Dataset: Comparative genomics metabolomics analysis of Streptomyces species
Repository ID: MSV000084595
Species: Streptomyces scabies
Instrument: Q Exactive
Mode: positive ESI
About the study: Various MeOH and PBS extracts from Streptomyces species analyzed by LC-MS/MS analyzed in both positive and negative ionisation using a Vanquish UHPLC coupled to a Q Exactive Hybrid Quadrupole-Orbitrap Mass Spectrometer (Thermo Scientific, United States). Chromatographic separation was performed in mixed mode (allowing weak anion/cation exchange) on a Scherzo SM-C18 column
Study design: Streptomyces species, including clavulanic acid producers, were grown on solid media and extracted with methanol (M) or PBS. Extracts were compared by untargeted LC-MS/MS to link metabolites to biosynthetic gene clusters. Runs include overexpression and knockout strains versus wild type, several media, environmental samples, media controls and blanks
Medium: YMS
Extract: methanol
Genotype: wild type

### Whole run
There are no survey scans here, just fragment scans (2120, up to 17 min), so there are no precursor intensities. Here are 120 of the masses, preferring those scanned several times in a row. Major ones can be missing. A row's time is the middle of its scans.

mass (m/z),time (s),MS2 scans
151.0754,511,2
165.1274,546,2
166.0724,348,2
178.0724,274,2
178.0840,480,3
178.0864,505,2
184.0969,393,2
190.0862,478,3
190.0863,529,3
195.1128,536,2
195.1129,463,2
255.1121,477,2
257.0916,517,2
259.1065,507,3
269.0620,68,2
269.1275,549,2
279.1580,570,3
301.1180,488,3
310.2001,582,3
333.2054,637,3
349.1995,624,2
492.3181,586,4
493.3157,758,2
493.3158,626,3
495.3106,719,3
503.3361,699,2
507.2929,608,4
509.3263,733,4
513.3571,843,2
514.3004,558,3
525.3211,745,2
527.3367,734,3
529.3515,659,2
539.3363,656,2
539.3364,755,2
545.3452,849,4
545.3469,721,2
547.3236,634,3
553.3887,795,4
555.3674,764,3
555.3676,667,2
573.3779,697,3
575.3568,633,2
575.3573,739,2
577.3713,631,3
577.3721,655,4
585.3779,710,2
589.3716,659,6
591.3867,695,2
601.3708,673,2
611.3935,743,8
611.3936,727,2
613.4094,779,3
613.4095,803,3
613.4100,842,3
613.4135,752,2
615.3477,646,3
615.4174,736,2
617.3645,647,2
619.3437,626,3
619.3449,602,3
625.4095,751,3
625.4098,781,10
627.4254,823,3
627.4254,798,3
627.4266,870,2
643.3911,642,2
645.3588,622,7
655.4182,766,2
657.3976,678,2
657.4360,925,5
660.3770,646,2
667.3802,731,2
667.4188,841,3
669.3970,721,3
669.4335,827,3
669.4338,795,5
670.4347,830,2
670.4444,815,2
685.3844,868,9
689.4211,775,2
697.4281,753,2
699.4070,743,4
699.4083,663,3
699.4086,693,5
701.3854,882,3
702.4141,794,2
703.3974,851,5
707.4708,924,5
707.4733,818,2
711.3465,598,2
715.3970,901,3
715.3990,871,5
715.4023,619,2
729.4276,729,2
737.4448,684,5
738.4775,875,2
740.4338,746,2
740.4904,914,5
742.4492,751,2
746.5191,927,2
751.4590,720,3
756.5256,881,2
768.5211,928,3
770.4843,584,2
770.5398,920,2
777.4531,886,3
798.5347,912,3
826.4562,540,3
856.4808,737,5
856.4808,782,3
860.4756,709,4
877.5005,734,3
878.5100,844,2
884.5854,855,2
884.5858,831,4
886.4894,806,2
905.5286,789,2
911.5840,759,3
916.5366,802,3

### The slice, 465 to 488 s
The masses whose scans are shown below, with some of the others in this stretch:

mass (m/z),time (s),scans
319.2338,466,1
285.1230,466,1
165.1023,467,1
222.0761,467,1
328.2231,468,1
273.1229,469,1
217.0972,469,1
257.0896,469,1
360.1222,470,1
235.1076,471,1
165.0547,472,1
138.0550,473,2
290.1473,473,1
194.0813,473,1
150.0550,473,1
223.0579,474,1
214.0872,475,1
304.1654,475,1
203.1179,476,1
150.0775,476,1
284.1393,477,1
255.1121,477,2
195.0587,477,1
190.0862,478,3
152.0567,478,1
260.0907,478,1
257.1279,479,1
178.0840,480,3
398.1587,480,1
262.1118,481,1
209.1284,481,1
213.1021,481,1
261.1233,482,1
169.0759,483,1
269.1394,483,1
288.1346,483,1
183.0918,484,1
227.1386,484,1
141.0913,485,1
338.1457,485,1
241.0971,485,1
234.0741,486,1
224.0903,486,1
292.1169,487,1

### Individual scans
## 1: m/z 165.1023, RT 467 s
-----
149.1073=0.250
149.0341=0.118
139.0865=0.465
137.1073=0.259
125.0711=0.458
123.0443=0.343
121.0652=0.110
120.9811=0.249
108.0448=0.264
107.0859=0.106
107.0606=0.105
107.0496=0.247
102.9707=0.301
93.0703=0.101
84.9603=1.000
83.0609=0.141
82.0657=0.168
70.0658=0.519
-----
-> Ion formula probably C9H13N2O+. A better scan would help confirm this.
Fragment ions: 70.0658 C4H8N+ (C5H5NO lost); 82.0657 C5H8N+ (C4H5NO lost); 83.0609 C4H7N2+ (C5H6O lost); 93.0703 C7H9+ (C2H4N2O lost); 107.0496 C7H7O+ (C2H6N2 lost); 107.0606 C6H7N2+ (C3H6O lost); 107.0859 C8H11+ (CH2N2O lost); 108.0448 C6H6NO+ (C3H7N lost); 121.0652 C8H9O+ (CH4N2 lost); 125.0711 C6H9N2O+ (C3H4 lost); 137.1073 C8H13N2+ (CO lost); 139.0865 C7H11N2O+ (C2H2 lost)

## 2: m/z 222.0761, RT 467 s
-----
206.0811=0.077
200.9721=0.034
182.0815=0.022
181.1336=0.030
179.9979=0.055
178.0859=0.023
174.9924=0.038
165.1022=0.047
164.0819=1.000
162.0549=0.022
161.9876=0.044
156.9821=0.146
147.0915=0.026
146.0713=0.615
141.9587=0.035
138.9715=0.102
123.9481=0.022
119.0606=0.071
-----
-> Ion formula probably C11H12NO4+. Another ion of the same compound would help confirm this.

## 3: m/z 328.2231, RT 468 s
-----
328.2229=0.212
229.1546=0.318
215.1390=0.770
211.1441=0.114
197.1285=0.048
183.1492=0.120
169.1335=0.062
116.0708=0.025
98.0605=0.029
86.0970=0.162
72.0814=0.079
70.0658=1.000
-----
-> Likely formula C16H29N3O4 ([M+H]+, ion C16H30N3O4+).
Chance of each structure for C16H29N3O4 [M+H]+: Ile-Pro-Val, CCC(C)C(N)C(=O)N1CCCC1C(=O)NC(C(=O)O)C(C)C 0.28; Leu-Pro-Val, CC(C)CC(N)C(=O)N1CCCC1C(=O)NC(C(=O)O)C(C)C 0.10; CCC(C)C(NC(=O)C1CCCN1C(=O)C(N)C(C)C)C(=O)O 0.03; other 0.59
Fragment ions: 70.0658 C4H8N+; 72.0814 C4H10N+; 86.0970 C5H12N+; 169.1335 C9H17N2O+; 183.1492 C10H19N2O+; 197.1285 C10H17N2O2+; 211.1441 C11H19N2O2+; 215.1390 C10H19N2O3+; 229.1546 C11H21N2O3+ (C5H9NO lost); 328.2229 C16H30N3O4+ precursor

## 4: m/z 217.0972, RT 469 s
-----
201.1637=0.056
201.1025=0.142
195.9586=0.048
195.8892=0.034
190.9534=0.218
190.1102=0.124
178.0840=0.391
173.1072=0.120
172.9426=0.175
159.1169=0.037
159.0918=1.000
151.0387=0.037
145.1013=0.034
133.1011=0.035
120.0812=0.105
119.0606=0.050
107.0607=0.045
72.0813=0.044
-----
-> Ion formula C12H13N2O2+; adduct and structure open. A better scan would help confirm this.
Chance of each structure: N-[2-(2-oxoindol-3-yl)ethyl]acetamide, CC(=O)NCCC1=c2ccccc2=NC1=O as [M+H]+ 0.08; N-acetyl-2-(1H-indol-3-yl)acetamide, CC(=O)NC(=O)Cc1c[nH]c2ccccc12 as [M+H]+ 0.05; CC(=O)N(C=O)Cc1c[nH]c2ccccc12 as [M+H]+ (in silico) 0.05; N-(1H-indol-3-ylmethyl)-2-oxopropanamide, CC(=O)C(=O)NCc1c[nH]c2ccccc12 as [M+H]+ 0.04; Bacilsubteramide A, CC(=O)NCCC1(O)C(=O)Nc2ccccc21 as [M+H-H2O]+ 0.04; other 0.74
Fragment ions: 107.0607 C6H7N2+; 119.0606 C7H7N2+ (C5H6O2 lost); 120.0812 C8H10N+ (C4H3NO2 lost); 159.0918 C10H11N2+ (C2H2O2 lost); 173.1072 C11H13N2+ (CO2 lost)

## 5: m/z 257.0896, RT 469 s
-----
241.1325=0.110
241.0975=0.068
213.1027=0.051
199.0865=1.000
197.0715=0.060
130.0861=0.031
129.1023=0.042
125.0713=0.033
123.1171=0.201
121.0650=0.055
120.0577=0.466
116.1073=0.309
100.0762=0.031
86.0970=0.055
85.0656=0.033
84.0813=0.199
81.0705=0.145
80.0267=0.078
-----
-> Likely formula C12H14N2O3 ([M+Na]+, ion C12H14N2NaO3+). Class: Carboxylic acids and derivatives. Another ion of the same compound would help confirm this.
Fragment ions: 81.0705 C6H9+; 84.0813 C5H10N+; 120.0577 C8H8O+•; 121.0650 C8H9O+; 197.0715 C12H9N2O+; 199.0865 C12H11N2O+

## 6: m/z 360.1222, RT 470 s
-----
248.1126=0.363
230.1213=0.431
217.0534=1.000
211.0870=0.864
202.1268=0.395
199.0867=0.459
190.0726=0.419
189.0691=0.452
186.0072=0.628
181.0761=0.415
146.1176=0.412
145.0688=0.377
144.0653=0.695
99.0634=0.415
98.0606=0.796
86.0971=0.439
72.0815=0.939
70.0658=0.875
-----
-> Tentatively Isopenicillin N, CC1(C)SC2C(NC(=O)CCCC(N)C(=O)O)C(=O)N2C1C(=O)O or a related isomer (C14H21N3O6S, [M+H]+).
Chance of each structure for C14H21N3O6S [M+H]+: Isopenicillin N, CC1(C)SC2C(NC(=O)CCCC(N)C(=O)O)C(=O)N2C1C(=O)O 0.42; other 0.58
Fragment ions: 70.0658 C4H8N+; 72.0815 C4H10N+; 86.0971 C5H12N+; 98.0606 C5H8NO+; 144.0653 C6H10NO3+; 145.0688 C7H13OS+; 146.1176 C7H16NO2+; 181.0761 C12H9N2+; 186.0072 C3H8NO6S+; 189.0691 C7H13N2O2S+; 199.0867 C12H11N2O+; 202.1268 C10H20NOS+; 211.0870 C13H11N2O+; 217.0534 C9H13O4S+; 230.1213 C11H20NO2S+; 248.1126 C10H18NO6+

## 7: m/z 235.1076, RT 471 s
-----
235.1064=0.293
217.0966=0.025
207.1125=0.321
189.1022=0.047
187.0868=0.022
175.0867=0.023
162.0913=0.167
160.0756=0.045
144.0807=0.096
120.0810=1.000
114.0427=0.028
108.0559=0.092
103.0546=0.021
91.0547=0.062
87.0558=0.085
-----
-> Elutes with scan 5, and together they fit one molecule, C12H14N2O3, as [M+Na]+ there and [M+H]+ here. Tentatively CYCLO(-PHE-SER), O=C1NC(Cc2ccccc2)C(=O)NC1CO or a related isomer (C12H14N2O3, [M+H]+). Class: Carboxylic acids and derivatives.
Fragment ions: 87.0558 C3H7N2O+; 91.0547 C7H7+; 120.0810 C8H10N+; 144.0807 C10H10N+ (C2H5NO3 lost); 160.0756 C10H10NO+ (C2H5NO2 lost); 162.0913 C10H12NO+ (C2H3NO2 lost); 189.1022 C11H13N2O+ (CH2O2 lost); 207.1125 C11H15N2O2+ (CO lost); 235.1064 C12H15N2O3+ precursor

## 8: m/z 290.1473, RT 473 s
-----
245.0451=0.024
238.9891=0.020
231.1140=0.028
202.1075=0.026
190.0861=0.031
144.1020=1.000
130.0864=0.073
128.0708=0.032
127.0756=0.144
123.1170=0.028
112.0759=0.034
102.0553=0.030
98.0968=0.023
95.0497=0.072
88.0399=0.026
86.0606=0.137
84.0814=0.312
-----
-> Likely formula C13H21N3O3 ([M+Na]+, ion C13H21N3NaO3+). Class: Carboxylic acids and derivatives. Another ion of the same compound would help confirm this.
Fragment ions: 84.0814 C5H10N+; 86.0606 C4H8NO+; 95.0497 C6H7O+; 127.0756 C7H11O2+; 130.0864 C6H12NO2+; 144.1020 C7H14NO2+

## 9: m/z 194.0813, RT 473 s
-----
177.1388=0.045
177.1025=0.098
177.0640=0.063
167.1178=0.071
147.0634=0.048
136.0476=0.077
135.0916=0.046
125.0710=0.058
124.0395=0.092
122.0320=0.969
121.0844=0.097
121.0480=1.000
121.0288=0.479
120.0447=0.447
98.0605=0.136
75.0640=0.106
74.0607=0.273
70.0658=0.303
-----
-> Ion formula C10H12NO3+; adduct and structure open. A better scan would help confirm this. Some main peaks are unassigned, so the spectrum may be mixed.

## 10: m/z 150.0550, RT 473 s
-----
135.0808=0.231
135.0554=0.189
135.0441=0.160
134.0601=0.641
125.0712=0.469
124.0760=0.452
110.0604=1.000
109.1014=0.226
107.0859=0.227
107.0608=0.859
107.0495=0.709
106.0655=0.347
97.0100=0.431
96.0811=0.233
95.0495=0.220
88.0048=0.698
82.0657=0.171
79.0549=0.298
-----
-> Ion formula C8H8NO2+; adduct and structure open. Some main peaks are unassigned, so the spectrum may be mixed.

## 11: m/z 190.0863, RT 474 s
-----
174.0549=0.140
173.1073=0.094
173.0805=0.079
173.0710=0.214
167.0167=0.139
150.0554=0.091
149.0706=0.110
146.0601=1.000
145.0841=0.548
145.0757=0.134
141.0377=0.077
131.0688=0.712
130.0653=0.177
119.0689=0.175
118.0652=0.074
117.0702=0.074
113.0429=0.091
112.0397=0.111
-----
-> Likely formula C11H11NO2 ([M+H]+, ion C11H12NO2+). Some main peaks are unassigned, so the spectrum may be mixed.

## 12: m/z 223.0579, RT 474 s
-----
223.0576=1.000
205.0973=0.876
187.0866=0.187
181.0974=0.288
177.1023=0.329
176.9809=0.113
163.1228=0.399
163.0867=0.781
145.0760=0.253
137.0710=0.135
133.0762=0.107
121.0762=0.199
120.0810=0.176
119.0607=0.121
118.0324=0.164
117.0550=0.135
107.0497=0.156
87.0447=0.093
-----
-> Low-mass fragments fit 119.0607 C7H7N2+, 117.0550 C5H9O3+, 107.0497 C7H7O+. Formula: undetermined. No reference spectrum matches.

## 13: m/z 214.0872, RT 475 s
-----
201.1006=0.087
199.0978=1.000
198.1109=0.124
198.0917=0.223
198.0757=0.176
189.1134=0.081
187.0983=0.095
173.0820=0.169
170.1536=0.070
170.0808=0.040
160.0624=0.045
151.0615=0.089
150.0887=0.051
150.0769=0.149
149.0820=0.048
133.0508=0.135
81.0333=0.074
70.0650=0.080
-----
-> Low-mass fragments fit 81.0333 C5H5O+. Formula: undetermined. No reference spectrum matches.

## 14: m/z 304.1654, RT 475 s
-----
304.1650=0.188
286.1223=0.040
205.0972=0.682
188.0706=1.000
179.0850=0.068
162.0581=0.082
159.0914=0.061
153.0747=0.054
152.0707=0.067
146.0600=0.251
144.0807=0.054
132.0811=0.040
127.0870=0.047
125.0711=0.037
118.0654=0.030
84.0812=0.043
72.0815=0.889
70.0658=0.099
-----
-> [M+H]+ of C16H21N3O3; probably Val-trp, CC(C)C(N)C(=O)NC(Cc1c[nH]c2ccccc12)C(=O)O or a near isomer.
Fragment ions: 70.0658 C4H8N+; 72.0815 C4H10N+; 84.0812 C5H10N+; 127.0870 C6H11N2O+; 132.0811 C9H10N+; 144.0807 C10H10N+; 146.0600 C9H8NO+; 152.0707 C8H10NO2+; 159.0914 C10H11N2+; 179.0850 C14H11+; 188.0706 C11H10NO2+; 205.0972 C11H13N2O2+ (C5H9NO lost); 304.1650 C16H22N3O3+ precursor

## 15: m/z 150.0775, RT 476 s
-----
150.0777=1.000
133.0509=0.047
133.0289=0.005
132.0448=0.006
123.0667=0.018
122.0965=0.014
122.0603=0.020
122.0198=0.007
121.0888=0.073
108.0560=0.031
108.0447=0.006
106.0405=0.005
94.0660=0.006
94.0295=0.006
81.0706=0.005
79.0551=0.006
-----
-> Likely formula C6H7N5 ([M+H]+, ion C6H8N5+).

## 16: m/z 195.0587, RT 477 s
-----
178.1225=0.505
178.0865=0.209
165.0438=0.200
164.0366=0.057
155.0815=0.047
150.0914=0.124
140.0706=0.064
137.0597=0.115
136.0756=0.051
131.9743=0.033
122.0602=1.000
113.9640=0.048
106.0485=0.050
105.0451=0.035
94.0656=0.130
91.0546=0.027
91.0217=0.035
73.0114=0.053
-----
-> Low-mass fragments fit 136.0756 C8H10NO+, 122.0602 C7H8NO+, 94.0656 C6H8N+. Formula: undetermined. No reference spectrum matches.

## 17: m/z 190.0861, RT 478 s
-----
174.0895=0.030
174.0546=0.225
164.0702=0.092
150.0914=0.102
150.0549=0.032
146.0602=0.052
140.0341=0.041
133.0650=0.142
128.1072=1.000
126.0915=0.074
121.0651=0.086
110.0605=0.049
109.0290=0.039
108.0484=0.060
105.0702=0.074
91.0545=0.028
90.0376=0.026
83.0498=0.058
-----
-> Ion formula probably C11H12NO2+. Some main peaks are unassigned, so the spectrum may be mixed.

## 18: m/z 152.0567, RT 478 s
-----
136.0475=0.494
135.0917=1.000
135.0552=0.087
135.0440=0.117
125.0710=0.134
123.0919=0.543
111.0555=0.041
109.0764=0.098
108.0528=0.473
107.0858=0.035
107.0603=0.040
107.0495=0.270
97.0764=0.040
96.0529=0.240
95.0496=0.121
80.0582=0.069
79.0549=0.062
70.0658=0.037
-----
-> Ion formula probably C5H6N5O+. This spectrum alone may not be enough to confirm it. Some main peaks are unassigned, so the spectrum may be mixed.

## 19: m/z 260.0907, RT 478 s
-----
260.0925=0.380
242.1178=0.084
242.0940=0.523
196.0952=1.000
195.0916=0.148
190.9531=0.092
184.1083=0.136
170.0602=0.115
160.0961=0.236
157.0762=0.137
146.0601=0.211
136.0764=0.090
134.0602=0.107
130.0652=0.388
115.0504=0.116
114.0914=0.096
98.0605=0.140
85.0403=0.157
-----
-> Low-mass fragments fit 157.0762 C10H9N2+, 136.0764 C8H10NO+, 130.0652 C9H8N+, 115.0504 C4H7N2O2+, 114.0914 C6H12NO+, 98.0605 C5H8NO+, 85.0403 C3H5N2O+. Formula: undetermined. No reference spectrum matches.

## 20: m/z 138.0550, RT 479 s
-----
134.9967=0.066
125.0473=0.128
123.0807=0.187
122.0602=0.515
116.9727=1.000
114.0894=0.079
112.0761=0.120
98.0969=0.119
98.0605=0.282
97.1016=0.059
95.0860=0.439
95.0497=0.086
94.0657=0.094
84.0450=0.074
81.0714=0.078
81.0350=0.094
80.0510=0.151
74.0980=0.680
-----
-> Ion formula C7H8NO2+; adduct and structure open. A better scan would help confirm this. Some main peaks are unassigned, so the spectrum may be mixed.

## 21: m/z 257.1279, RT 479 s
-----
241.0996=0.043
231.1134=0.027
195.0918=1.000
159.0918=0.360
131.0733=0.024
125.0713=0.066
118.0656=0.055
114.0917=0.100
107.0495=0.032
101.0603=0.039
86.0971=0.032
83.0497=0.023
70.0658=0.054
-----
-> Low-mass fragments fit 159.0918 C10H11N2+, 125.0713 C6H9N2O+, 118.0656 C8H8N+, 114.0917 C6H12NO+. Formula candidates: C15H17N2O2+, score 0.21. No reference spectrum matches.

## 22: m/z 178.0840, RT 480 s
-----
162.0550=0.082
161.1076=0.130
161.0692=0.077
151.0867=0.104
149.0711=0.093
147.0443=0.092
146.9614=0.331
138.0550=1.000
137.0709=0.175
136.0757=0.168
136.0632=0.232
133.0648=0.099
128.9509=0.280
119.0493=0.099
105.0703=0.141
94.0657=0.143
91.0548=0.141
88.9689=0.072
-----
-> Low-mass fragments fit 137.0709 C7H9N2O+, 136.0757 C8H10NO+, 94.0657 C6H8N+. Formula: undetermined. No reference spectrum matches.

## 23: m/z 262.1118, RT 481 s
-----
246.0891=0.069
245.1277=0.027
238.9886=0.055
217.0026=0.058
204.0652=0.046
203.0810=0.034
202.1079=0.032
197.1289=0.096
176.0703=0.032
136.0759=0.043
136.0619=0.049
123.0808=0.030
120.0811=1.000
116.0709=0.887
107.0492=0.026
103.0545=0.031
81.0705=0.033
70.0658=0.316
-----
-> Low-mass fragments fit 120.0811 C8H10N+, 116.0709 C5H10NO2+. Formula: undetermined. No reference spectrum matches.

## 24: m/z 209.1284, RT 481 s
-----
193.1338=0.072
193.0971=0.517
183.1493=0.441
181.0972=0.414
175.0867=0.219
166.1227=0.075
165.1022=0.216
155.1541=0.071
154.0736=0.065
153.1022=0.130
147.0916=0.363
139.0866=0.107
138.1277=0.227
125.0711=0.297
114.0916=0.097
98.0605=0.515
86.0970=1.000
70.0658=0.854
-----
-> Ion formula probably C11H17N2O2+. A better scan would help confirm this.
Fragment ions: 70.0658 C4H8N+; 86.0970 C5H12N+; 98.0605 C5H8NO+; 114.0916 C6H12NO+ (C5H5NO lost); 125.0711 C6H9N2O+ (C5H8O lost); 138.1277 C9H16N+ (C2HNO2 lost); 139.0866 C7H11N2O+ (C4H6O lost); 147.0916 C9H11N2+ (C2H6O2 lost); 153.1022 C8H13N2O+ (C3H4O lost); 165.1022 C9H13N2O+ (C2H4O lost); 166.1227 C10H16NO+ (HNCO lost); 175.0867 C10H11N2O+; 181.0972 C9H13N2O2+ (C2H4 lost); 193.0971 C10H13N2O2+ (CH4 lost)

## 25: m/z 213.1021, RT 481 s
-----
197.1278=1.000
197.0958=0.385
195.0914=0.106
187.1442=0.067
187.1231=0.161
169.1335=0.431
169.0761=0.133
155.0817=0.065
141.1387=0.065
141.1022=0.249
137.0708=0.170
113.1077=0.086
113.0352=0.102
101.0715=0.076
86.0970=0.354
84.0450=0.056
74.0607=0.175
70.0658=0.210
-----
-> Ion formula probably C13H13N2O+. A better scan would help confirm this. Some main peaks are unassigned, so the spectrum may be mixed.

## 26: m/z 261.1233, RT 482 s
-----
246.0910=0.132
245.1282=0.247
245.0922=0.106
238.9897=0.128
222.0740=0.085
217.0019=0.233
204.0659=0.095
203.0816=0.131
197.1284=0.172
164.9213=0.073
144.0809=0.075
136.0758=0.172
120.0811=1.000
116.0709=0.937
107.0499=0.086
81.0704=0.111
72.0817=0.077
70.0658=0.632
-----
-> Tentatively cyclo(tyrosyl-prolyl), O=C1NC(Cc2ccc(O)cc2)C(=O)N2CCCC12 or a related isomer (C14H16N2O3, [M+H]+). Class: Carboxylic acids and derivatives.
Fragment ions: 70.0658 C4H8N+; 72.0817 C4H10N+; 81.0704 C6H9+; 107.0499 C7H7O+; 116.0709 C5H10NO2+; 120.0811 C8H10N+; 136.0758 C8H10NO+; 144.0809 C10H10N+; 203.0816 C11H11N2O2+ (C3H6O lost); 204.0659 C11H10NO3+ (C3H7N lost); 245.0922 C13H13N2O3+ (CH4 lost)

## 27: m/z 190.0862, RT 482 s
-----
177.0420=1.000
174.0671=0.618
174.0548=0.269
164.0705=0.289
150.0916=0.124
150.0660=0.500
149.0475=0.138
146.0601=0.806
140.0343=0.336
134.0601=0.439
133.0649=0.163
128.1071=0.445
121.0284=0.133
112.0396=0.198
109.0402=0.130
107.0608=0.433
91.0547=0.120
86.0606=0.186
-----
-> Ion formula probably C11H12NO2+.
Fragment ions: 86.0606 C4H8NO+; 91.0547 C7H7+ (C4H5NO2 lost); 112.0396 C5H6NO2+ (C6H6 lost); 121.0284 C7H5O2+ (C4H7N lost); 133.0649 C9H9O+ (C2H3NO lost); 134.0601 C8H8NO+ (C3H4O lost); 146.0601 C9H8NO+ (C2H4O lost); 149.0475 C8H7NO2+•; 164.0705 C9H10NO2+ (C2H2 lost); 174.0548 C10H8NO2+ (CH4 lost); 174.0671 C11H10O2+•

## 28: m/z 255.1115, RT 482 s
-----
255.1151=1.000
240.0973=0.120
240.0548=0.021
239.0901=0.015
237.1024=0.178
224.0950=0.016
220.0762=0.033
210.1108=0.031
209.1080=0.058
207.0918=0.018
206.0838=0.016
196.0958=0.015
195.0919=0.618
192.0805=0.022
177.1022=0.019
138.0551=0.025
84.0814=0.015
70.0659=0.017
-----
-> Losses from the precursor: H2O to 237.1024, C2H4O2 to 195.0919. Formula: undetermined. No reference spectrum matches.

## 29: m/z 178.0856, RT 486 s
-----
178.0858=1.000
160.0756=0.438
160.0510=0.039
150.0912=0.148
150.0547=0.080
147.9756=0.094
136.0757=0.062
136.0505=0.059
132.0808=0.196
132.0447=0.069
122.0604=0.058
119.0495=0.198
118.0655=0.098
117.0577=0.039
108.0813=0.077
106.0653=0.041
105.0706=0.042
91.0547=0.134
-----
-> Ion formula probably C10H12NO2+. A better scan would help confirm this.
Chance of each structure for C10H11NO2 [M+H]+: 2-oxo-N-(p-tolyl)propanamide, CC(=O)C(=O)Nc1ccc(C)cc1 0.14; other 0.86
Fragment ions: 91.0547 C7H7+ (C3H5NO2 lost); 105.0706 C8H9+ (C2H3NO2 lost); 106.0653 C7H8N+ (C3H4O2 lost); 108.0813 C7H10N+ (C3H2O2 lost); 118.0655 C8H8N+ (C2H4O2 lost); 119.0495 C8H7O+ (C2H5NO lost); 122.0604 C7H8NO+ (C3H4O lost); 132.0447 C8H6NO+ (C2H6O lost); 132.0808 C9H10N+ (CH2O2 lost); 136.0757 C8H10NO+ (C2H2O lost); 150.0547 C8H8NO2+ (C2H4 lost); 150.0912 C9H12NO+ (CO lost); 160.0756 C10H10NO+ (H2O lost); 178.0858 C10H12NO2+ precursor

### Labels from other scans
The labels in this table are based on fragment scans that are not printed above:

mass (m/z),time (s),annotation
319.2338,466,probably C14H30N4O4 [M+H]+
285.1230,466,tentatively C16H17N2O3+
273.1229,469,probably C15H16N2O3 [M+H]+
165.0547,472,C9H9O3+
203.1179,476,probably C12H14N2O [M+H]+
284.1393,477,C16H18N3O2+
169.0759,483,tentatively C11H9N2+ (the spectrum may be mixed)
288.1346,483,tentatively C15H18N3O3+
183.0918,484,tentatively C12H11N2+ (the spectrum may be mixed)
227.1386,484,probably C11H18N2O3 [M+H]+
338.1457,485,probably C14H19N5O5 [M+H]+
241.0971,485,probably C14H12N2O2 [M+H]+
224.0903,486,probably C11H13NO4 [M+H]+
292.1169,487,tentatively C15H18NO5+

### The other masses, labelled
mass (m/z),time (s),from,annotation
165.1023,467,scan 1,tentatively C9H13N2O+
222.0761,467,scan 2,tentatively C11H12NO4+
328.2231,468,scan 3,probably C16H29N3O4 [M+H]+
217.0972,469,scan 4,probably C12H13N2O2+
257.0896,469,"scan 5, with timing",probably [M+Na]+ of the molecule that gives 235.1076 (tentatively CYCLO(-PHE-SER) or an isomer)
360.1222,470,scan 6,"tentatively Isopenicillin N or an isomer, C14H21N3O6S [M+H]+"
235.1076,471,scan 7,"tentatively CYCLO(-PHE-SER) or an isomer, C12H14N2O3 [M+H]+"
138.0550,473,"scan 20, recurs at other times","probably C7H8NO2+ (the spectrum may be mixed) (perhaps background, or a peak's tail)"
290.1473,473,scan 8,probably C13H21N3O3 [M+Na]+
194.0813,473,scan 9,probably C10H12NO3+ (the spectrum may be mixed)
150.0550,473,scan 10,probably C8H8NO2+ (the spectrum may be mixed)
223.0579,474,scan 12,no label
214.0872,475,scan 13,no label
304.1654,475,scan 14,"likely Val-trp or an isomer, C16H21N3O3 [M+H]+"
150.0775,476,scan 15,probably C6H7N5 [M+H]+
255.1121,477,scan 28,no label
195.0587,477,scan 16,no label
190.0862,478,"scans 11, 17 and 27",probably C11H11NO2 [M+H]+ (the spectrum may be mixed)
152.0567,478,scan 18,tentatively C5H6N5O+ (the spectrum may be mixed)
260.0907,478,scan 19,no label
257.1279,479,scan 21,no label
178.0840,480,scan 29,tentatively C10H12NO2+
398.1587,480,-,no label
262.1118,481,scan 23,no label
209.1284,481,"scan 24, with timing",probably [M+H-H2O]+ of the molecule that gives 227.1386 (C11H18N2O3)
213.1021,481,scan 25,tentatively C13H13N2O+ (the spectrum may be mixed)
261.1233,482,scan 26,"tentatively cyclo(tyrosyl-prolyl) or an isomer, C14H16N2O3 [M+H]+"
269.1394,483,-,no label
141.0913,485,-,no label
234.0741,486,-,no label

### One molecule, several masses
- At 471 s, 2 masses probably come from one molecule, tentatively CYCLO(-PHE-SER) or an isomer (C12H14N2O3): 235.1076 [M+H]+ and 257.0896 [M+Na]+.
- At 484 s, 2 masses probably come from one molecule, C11H18N2O3: 227.1386 [M+H]+ and 209.1284 [M+H-H2O]+.